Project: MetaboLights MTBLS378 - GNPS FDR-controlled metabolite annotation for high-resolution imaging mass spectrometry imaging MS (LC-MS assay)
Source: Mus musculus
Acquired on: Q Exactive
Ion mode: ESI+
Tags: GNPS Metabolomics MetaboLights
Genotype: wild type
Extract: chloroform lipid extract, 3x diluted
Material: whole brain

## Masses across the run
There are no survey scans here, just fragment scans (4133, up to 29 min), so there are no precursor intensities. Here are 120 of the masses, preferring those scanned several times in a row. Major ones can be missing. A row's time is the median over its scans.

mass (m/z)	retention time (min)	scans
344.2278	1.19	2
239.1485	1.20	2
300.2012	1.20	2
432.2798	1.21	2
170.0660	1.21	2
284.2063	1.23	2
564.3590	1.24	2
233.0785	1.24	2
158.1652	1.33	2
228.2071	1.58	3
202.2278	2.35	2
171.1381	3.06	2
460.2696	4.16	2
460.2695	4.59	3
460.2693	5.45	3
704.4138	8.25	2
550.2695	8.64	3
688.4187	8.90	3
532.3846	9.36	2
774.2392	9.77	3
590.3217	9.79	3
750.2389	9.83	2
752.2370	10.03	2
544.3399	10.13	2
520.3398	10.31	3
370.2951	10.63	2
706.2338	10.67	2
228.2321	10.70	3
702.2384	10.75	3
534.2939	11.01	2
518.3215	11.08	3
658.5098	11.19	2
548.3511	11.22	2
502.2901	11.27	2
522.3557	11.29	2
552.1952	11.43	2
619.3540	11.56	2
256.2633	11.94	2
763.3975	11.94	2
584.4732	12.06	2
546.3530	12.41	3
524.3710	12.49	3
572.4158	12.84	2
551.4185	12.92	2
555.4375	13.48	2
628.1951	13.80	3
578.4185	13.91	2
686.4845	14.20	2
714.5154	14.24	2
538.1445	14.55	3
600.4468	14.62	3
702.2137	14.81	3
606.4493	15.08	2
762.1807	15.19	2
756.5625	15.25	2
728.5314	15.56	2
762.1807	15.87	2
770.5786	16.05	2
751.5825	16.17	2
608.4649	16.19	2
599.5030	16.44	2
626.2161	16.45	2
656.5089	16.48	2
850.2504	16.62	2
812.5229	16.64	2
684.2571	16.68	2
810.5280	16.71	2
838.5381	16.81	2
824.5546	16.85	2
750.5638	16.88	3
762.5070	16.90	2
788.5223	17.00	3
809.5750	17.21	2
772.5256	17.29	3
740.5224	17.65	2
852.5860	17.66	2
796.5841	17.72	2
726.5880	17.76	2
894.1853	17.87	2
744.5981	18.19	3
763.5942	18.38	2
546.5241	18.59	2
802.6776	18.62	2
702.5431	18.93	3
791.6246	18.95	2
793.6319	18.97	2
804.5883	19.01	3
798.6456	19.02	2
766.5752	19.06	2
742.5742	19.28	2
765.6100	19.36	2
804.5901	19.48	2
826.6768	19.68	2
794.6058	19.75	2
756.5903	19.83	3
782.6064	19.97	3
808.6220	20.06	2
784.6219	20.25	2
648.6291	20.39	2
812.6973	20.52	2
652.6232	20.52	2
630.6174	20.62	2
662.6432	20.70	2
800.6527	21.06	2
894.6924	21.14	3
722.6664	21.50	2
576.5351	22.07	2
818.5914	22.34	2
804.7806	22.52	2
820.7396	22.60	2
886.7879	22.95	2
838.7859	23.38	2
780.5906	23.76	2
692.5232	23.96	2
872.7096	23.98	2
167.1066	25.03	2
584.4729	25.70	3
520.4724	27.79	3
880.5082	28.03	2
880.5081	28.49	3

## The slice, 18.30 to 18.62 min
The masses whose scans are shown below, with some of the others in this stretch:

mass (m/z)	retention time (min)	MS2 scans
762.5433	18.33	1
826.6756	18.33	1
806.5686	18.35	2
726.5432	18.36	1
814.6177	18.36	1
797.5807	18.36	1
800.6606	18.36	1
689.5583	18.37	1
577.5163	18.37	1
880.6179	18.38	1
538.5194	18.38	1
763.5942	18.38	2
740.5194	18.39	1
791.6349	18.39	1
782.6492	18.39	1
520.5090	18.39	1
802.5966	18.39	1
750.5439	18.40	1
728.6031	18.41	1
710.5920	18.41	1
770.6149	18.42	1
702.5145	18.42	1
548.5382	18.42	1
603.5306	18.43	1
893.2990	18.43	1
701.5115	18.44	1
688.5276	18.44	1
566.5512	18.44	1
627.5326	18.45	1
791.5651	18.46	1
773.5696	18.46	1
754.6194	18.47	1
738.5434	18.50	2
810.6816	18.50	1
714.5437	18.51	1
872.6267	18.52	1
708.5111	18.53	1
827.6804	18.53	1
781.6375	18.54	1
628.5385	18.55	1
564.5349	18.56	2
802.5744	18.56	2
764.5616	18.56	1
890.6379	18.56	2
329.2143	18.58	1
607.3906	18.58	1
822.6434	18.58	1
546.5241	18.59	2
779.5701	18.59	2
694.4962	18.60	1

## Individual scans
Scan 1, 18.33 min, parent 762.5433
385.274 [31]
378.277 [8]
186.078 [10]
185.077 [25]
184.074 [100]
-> Lipid: PC O-36:7 (C44H76NO7P, [M+H]+). Only the total of carbons and double bonds is known.
Peaks: 385.274: C25H37O3+; 378.277: C19H41NO4P+

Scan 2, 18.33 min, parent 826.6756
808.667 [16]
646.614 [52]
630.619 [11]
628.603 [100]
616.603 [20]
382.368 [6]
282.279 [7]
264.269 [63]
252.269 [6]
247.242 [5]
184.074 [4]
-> Ion C48H92NO9+, likely [M+H]+ of C48H91NO9; structure open.
Peaks: 808.667: C48H90NO8+ (H2O lost); 646.614: C42H80NO3+; 630.619: C42H80NO2+; 628.603: C42H78NO2+; 616.603: C41H78NO2+; 382.368: C24H48NO2+; 282.279: C18H36NO+; 264.269: C18H34N+; 252.269: C17H34N+; 247.242: C18H31+

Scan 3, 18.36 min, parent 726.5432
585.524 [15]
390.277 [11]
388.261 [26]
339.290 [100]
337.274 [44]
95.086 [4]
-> Ion C41H77NO7P+, likely [M+H]+ of C41H76NO7P; structure open. Class: Glycerophospholipids.
Peaks: 585.524: C39H69O3+; 390.277: C20H41NO4P+; 388.261: C20H39NO4P+; 339.290: C21H39O3+; 337.274: C21H37O3+; 95.086: C7H11+

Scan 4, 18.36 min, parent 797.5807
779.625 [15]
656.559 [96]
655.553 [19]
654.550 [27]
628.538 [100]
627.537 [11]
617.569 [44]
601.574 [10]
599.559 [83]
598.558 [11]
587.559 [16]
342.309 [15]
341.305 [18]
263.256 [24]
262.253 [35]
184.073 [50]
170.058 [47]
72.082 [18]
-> Ion formula probably C44H82N2O8P+. Class: Glycerophospholipids.
Peaks: 599.559: C37H75O5+; 598.558: C40H72NO2+; 587.559: C36H75O5+; 341.305: C21H41O3+; 262.253: C18H32N+; 170.058: C4H13NO4P+; 72.082: C4H10N+

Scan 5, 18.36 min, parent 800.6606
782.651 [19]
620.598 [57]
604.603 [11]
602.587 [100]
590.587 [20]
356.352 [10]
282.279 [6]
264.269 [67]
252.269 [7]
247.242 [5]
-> Ion C46H90NO9+, likely [M+H]+ of C46H89NO9; structure open. Class: Fatty Acyls.
Peaks: 782.651: C46H88NO8+ (H2O lost); 620.598: C40H78NO3+; 604.603: C40H78NO2+; 602.587: C40H76NO2+; 590.587: C39H76NO2+; 356.352: C22H46NO2+; 282.279: C18H36NO+; 264.269: C18H34N+; 252.269: C17H34N+; 247.242: C18H31+

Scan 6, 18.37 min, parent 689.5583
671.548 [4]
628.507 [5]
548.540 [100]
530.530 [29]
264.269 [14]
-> Ion C38H78N2O6P+, likely [M+H]+ of C38H77N2O6P; structure open. Class: Organic phosphoric acids and derivatives.
Peaks: 671.548: C38H76N2O5P+ (H2O lost); 628.507: C36H71NO5P+ (C2H7NO lost); 548.540: C36H70NO2+; 530.530: C36H68NO+; 264.269: C18H34N+

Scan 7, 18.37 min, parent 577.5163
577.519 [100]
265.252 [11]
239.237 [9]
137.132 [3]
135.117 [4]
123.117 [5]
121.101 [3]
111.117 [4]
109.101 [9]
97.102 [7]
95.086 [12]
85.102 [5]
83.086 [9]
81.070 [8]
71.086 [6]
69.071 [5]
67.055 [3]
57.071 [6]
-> Ion formula probably C37H69O4+.
Peaks: 577.519: C37H69O4+ precursor; 265.252: C18H33O+; 239.237: C16H31O+; 137.132: C10H17+; 135.117: C10H15+; 123.117: C9H15+; 121.101: C9H13+; 111.117: C8H15+; 109.101: C8H13+; 97.102: C7H13+; 95.086: C7H11+; 85.102: C6H13+; 83.086: C6H11+; 81.070: C6H9+; 71.086: C5H11+; 69.071: C5H9+; 67.055: C5H7+; 57.071: C4H9+

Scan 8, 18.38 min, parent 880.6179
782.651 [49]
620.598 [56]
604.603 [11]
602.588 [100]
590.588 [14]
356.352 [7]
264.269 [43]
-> Ion C46H90NO12S+, likely [M+H]+ of C46H89NO12S; structure open. Class: Sphingolipids.
Peaks: 782.651: C46H88NO8+ (H2O4S lost); 620.598: C40H78NO3+; 604.603: C40H78NO2+; 602.588: C40H76NO2+; 590.588: C39H76NO2+; 356.352: C22H46NO2+; 264.269: C18H34N+

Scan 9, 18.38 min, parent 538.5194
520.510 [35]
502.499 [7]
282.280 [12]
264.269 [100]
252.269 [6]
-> ceramide; Cer 18:1;O2/16:0; C34H67NO3; [M+H]+.
Peaks: 520.510: C34H66NO2+ (H2O lost); 502.499: C34H64NO+ (2 H2O lost); 282.280: C18H36NO+; 264.269: C18H34N+; 252.269: C17H34N+

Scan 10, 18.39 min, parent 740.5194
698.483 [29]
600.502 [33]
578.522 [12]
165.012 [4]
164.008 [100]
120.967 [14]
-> Likely the lipid PE 34:1 (C39H76NO8P, [M+Na]+). A better scan would help confirm this.
Peaks: 164.008: C2H8NNaO4P+

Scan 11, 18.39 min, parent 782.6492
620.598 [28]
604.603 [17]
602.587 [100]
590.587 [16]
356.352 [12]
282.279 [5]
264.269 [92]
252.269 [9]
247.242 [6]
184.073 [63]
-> hexosylceramide; HexCer 18:1;O2/22:1; C46H87NO8; [M+H]+.
Peaks: 620.598: C40H78NO3+; 604.603: C40H78NO2+; 602.587: C40H76NO2+; 590.587: C39H76NO2+; 356.352: C22H46NO2+; 282.279: C18H36NO+; 264.269: C18H34N+; 252.269: C17H34N+; 247.242: C18H31+

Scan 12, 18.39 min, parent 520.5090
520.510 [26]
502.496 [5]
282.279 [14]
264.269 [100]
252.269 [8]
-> Comes out with scan 9, and the two masses fit one molecule, C34H67NO3, as [M+H]+ there and [M+H-H2O]+ here. That would make the ion C34H66NO2+.
Peaks: 520.510: C34H66NO2+ precursor; 282.279: C18H36NO+; 264.269: C18H34N+; 252.269: C17H34N+

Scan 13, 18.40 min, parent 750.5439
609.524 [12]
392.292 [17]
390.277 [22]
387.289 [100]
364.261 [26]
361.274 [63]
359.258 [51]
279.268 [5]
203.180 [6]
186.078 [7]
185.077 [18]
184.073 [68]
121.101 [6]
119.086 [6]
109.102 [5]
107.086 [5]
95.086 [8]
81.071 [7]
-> The ion is C43H77NO7P+. Class: Glycerophospholipids.
Peaks: 609.524: C41H69O3+; 392.292: C20H43NO4P+; 390.277: C20H41NO4P+; 387.289: C25H39O3+; 364.261: C18H39NO4P+; 361.274: C23H37O3+; 359.258: C23H35O3+; 279.268: C19H35O+; 203.180: C15H23+; 121.101: C9H13+; 119.086: C9H11+; 109.102: C8H13+; 107.086: C8H11+; 95.086: C7H11+; 81.071: C6H9+

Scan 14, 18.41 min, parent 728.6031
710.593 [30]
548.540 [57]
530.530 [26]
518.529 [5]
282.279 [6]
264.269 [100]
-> The fragments point to hexosylceramide: HexCer 18:1;O2/18:0, C42H81NO8, [M+H]+.
Peaks: 710.593: C42H80NO7+ (H2O lost); 548.540: C36H70NO2+; 530.530: C36H68NO+; 518.529: C35H68NO+; 282.279: C18H36NO+; 264.269: C18H34N+

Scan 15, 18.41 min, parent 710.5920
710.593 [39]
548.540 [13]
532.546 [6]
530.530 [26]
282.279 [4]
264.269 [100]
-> Comes out with scan 14, and the two masses fit one molecule, C42H81NO8, as [M+H]+ there and [M+H-H2O]+ here. The ion is then C42H80NO7+.
Peaks: 710.593: C42H80NO7+ precursor; 548.540: C36H70NO2+; 532.546: C36H70NO+; 530.530: C36H68NO+; 282.279: C18H36NO+; 264.269: C18H34N+

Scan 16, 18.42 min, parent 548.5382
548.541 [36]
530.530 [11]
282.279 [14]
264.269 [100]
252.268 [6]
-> The ion is C36H70NO2+. Class: Sphingolipids.
Peaks: 548.541: C36H70NO2+ precursor; 530.530: C36H68NO+ (H2O lost); 282.279: C18H36NO+; 264.269: C18H34N+; 252.268: C17H34N+

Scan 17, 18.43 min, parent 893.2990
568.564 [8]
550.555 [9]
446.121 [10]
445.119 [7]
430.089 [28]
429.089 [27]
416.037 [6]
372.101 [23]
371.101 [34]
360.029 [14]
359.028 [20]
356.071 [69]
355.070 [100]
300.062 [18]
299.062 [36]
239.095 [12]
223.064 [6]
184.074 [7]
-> Reads as siloxane background ion.

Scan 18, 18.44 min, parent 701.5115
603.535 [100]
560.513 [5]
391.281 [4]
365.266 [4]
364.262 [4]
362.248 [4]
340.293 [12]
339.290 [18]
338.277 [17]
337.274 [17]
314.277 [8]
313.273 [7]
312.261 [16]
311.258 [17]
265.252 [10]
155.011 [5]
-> Ion C39H74O8P+, likely [M+H]+ of C39H73O8P; structure open. Class: Glycerophospholipids.
Peaks: 603.535: C39H71O4+ (H3PO4 lost); 339.290: C21H39O3+; 337.274: C21H37O3+; 313.273: C19H37O3+; 311.258: C19H35O3+; 265.252: C18H33O+; 155.011: C3H8O5P+

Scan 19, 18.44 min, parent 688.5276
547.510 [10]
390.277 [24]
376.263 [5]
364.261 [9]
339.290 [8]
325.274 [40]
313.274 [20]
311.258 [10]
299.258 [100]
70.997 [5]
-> Ion C38H75NO7P+, likely [M+H]+ of C38H74NO7P; structure open. Class: Glycerophospholipids.
Peaks: 547.510: C36H67O3+; 390.277: C20H41NO4P+; 364.261: C18H39NO4P+; 339.290: C21H39O3+; 325.274: C20H37O3+; 313.274: C19H37O3+; 311.258: C19H35O3+; 299.258: C18H35O3+

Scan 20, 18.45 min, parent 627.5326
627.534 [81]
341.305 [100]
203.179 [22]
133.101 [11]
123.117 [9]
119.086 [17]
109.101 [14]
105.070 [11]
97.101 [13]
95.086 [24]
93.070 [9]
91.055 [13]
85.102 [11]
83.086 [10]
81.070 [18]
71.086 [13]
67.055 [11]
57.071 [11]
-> Ion C41H71O4+, likely [M+H-H2O]+ of C41H72O5; structure open. Class: Glycerolipids.
Peaks: 627.534: C41H71O4+ precursor; 341.305: C21H41O3+; 203.179: C15H23+; 133.101: C10H13+; 123.117: C9H15+; 119.086: C9H11+; 109.101: C8H13+; 105.070: C8H9+; 97.101: C7H13+; 95.086: C7H11+; 93.070: C7H9+; 91.055: C7H7+; 85.102: C6H13+; 83.086: C6H11+; 81.070: C6H9+; 71.086: C5H11+; 67.055: C5H7+; 57.071: C4H9+

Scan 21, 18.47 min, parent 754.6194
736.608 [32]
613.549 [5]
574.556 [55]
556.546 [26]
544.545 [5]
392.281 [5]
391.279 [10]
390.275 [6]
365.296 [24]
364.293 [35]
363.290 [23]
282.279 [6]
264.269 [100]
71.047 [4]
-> Lipid: HexCer 18:1;O2/20:1 (C44H83NO8, [M+H]+).
Peaks: 736.608: C44H82NO7+ (H2O lost); 574.556: C38H72NO2+; 556.546: C38H70NO+; 544.545: C37H70NO+; 392.281: C23H38NO4+; 363.290: C23H39O3+; 282.279: C18H36NO+; 264.269: C18H34N+

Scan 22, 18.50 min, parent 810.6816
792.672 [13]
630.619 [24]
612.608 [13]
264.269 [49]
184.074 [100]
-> Lipid: HexCer 18:1;O2/24:1 (C48H91NO8, [M+H]+).
Peaks: 792.672: C48H90NO7+ (H2O lost); 630.619: C42H80NO2+; 612.608: C42H78NO+; 264.269: C18H34N+

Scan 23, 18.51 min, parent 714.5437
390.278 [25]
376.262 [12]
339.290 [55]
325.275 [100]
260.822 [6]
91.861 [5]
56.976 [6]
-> The ion is C40H77NO7P+. Class: Glycerophospholipids.
Peaks: 390.278: C20H41NO4P+; 376.262: C19H39NO4P+; 339.290: C21H39O3+; 325.275: C20H37O3+

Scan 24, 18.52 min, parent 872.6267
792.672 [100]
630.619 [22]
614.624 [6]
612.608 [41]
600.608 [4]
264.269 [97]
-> Ion formula probably C48H90NO10S+.
Peaks: 792.672: C48H90NO7+ (SO3 lost); 630.619: C42H80NO2+; 614.624: C42H80NO+; 612.608: C42H78NO+; 600.608: C41H78NO+; 264.269: C18H34N+

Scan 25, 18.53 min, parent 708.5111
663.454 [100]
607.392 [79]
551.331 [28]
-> Losses from the precursor: C2H7N to 663.454. Ranked ion formulas (unconfirmed): C44H71NO4P+ 0.09.

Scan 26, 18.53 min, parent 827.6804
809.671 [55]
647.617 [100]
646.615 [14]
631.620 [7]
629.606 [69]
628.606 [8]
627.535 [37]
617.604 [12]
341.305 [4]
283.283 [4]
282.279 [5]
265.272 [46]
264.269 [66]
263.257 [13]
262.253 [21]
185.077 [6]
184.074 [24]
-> Ion formula probably C48H92NO9+. The selected precursor is its M+1 isotope peak.

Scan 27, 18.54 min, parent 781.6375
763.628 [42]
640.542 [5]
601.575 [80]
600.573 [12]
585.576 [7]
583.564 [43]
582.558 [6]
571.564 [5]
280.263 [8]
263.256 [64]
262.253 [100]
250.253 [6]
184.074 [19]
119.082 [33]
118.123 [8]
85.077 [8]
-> Losses from the precursor: H2O to 763.628, C6H12O6 to 601.575. By mass alone: 119.082 C4H11N2O2+, 118.123 C6H16NO+, 85.077 C4H9N2+.

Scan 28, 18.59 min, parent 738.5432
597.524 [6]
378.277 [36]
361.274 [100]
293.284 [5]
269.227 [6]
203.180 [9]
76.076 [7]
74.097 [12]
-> Ion C42H77NO7P+, likely [M+H]+ of C42H76NO7P; structure open. Class: Glycerophospholipids.
Peaks: 597.524: C40H69O3+; 378.277: C19H41NO4P+; 361.274: C23H37O3+; 293.284: C20H37O+; 269.227: C20H29+; 203.180: C15H23+; 76.076: C3H10NO+; 74.097: C4H12N+

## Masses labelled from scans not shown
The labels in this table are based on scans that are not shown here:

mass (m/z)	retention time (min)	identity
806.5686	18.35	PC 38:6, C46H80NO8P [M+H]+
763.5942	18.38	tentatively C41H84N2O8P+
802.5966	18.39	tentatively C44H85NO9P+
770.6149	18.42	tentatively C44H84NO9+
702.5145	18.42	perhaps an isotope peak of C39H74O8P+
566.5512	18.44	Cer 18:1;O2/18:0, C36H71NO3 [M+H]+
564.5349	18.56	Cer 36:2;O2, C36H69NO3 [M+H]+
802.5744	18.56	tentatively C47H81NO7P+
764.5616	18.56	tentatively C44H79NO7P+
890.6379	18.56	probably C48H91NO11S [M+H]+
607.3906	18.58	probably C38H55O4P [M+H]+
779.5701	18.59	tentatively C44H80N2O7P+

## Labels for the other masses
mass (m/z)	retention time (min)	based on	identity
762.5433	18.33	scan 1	PC O-36:7, C44H76NO7P [M+H]+
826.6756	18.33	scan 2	probably C48H91NO9 [M+H]+
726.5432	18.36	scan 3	probably C41H76NO7P [M+H]+
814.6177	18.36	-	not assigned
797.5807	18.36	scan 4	tentatively C44H82N2O8P+
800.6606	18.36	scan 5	probably C46H89NO9 [M+H]+
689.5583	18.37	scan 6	probably C38H77N2O6P [M+H]+
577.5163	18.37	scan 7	tentatively C37H69O4+
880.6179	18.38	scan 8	probably C46H89NO12S [M+H]+
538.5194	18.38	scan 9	Cer 18:1;O2/16:0, C34H67NO3 [M+H]+
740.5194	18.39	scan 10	likely PE 34:1, C39H76NO8P [M+Na]+
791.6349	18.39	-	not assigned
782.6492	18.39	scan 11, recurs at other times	HexCer 18:1;O2/22:1, C46H87NO8 [M+H]+ (perhaps background, or a peak's tail)
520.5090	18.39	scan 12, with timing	probably [M+H-H2O]+ of the molecule that gives 538.5194 (Cer 18:1;O2/16:0)
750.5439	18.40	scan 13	C43H77NO7P+
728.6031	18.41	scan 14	HexCer 18:1;O2/18:0, C42H81NO8 [M+H]+
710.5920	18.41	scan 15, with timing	probably [M+H-H2O]+ of the molecule that gives 728.6031 (HexCer 18:1;O2/18:0)
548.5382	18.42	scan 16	C36H70NO2+
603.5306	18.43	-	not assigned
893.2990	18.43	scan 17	probably a siloxane background ion
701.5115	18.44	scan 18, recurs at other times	probably C39H73O8P [M+H]+ (perhaps background, or a peak's tail)
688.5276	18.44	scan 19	probably C38H74NO7P [M+H]+
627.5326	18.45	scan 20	probably C41H72O5 [M+H-H2O]+
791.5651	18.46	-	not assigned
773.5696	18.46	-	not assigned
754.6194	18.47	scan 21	HexCer 18:1;O2/20:1, C44H83NO8 [M+H]+
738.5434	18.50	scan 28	probably C42H76NO7P [M+H]+
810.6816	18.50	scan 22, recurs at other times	HexCer 18:1;O2/24:1, C48H91NO8 [M+H]+ (perhaps background, or a peak's tail)
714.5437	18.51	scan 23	C40H77NO7P+
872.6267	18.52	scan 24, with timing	probably [M+H-H2O]+ of the molecule that gives 890.6379 (C48H91NO11S)
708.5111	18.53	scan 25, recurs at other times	not assigned (perhaps background, or a peak's tail)
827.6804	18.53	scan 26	perhaps an isotope peak of C48H92NO9+
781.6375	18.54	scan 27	not assigned
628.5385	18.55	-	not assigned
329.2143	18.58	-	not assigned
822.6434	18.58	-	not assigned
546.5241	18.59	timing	probably [M+H-H2O]+ of the molecule that gives 564.5349 (Cer 36:2;O2)
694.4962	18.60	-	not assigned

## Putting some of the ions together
- At 18.38 min, 2 masses probably come from one molecule, Cer 18:1;O2/16:0 (C34H67NO3): 538.5194 [M+H]+ and 520.5090 [M+H-H2O]+.
- At 18.41 min, 2 masses probably come from one molecule, HexCer 18:1;O2/18:0 (C42H81NO8): 728.6031 [M+H]+ and 710.5920 [M+H-H2O]+.
- At 18.56 min, 2 masses probably come from one molecule, Cer 36:2;O2 (C36H69NO3): 564.5349 [M+H]+ and 546.5241 [M+H-H2O]+.
- At 18.56 min, 2 masses probably come from one molecule, C48H91NO11S: 890.6379 [M+H]+ and 872.6267 [M+H-H2O]+.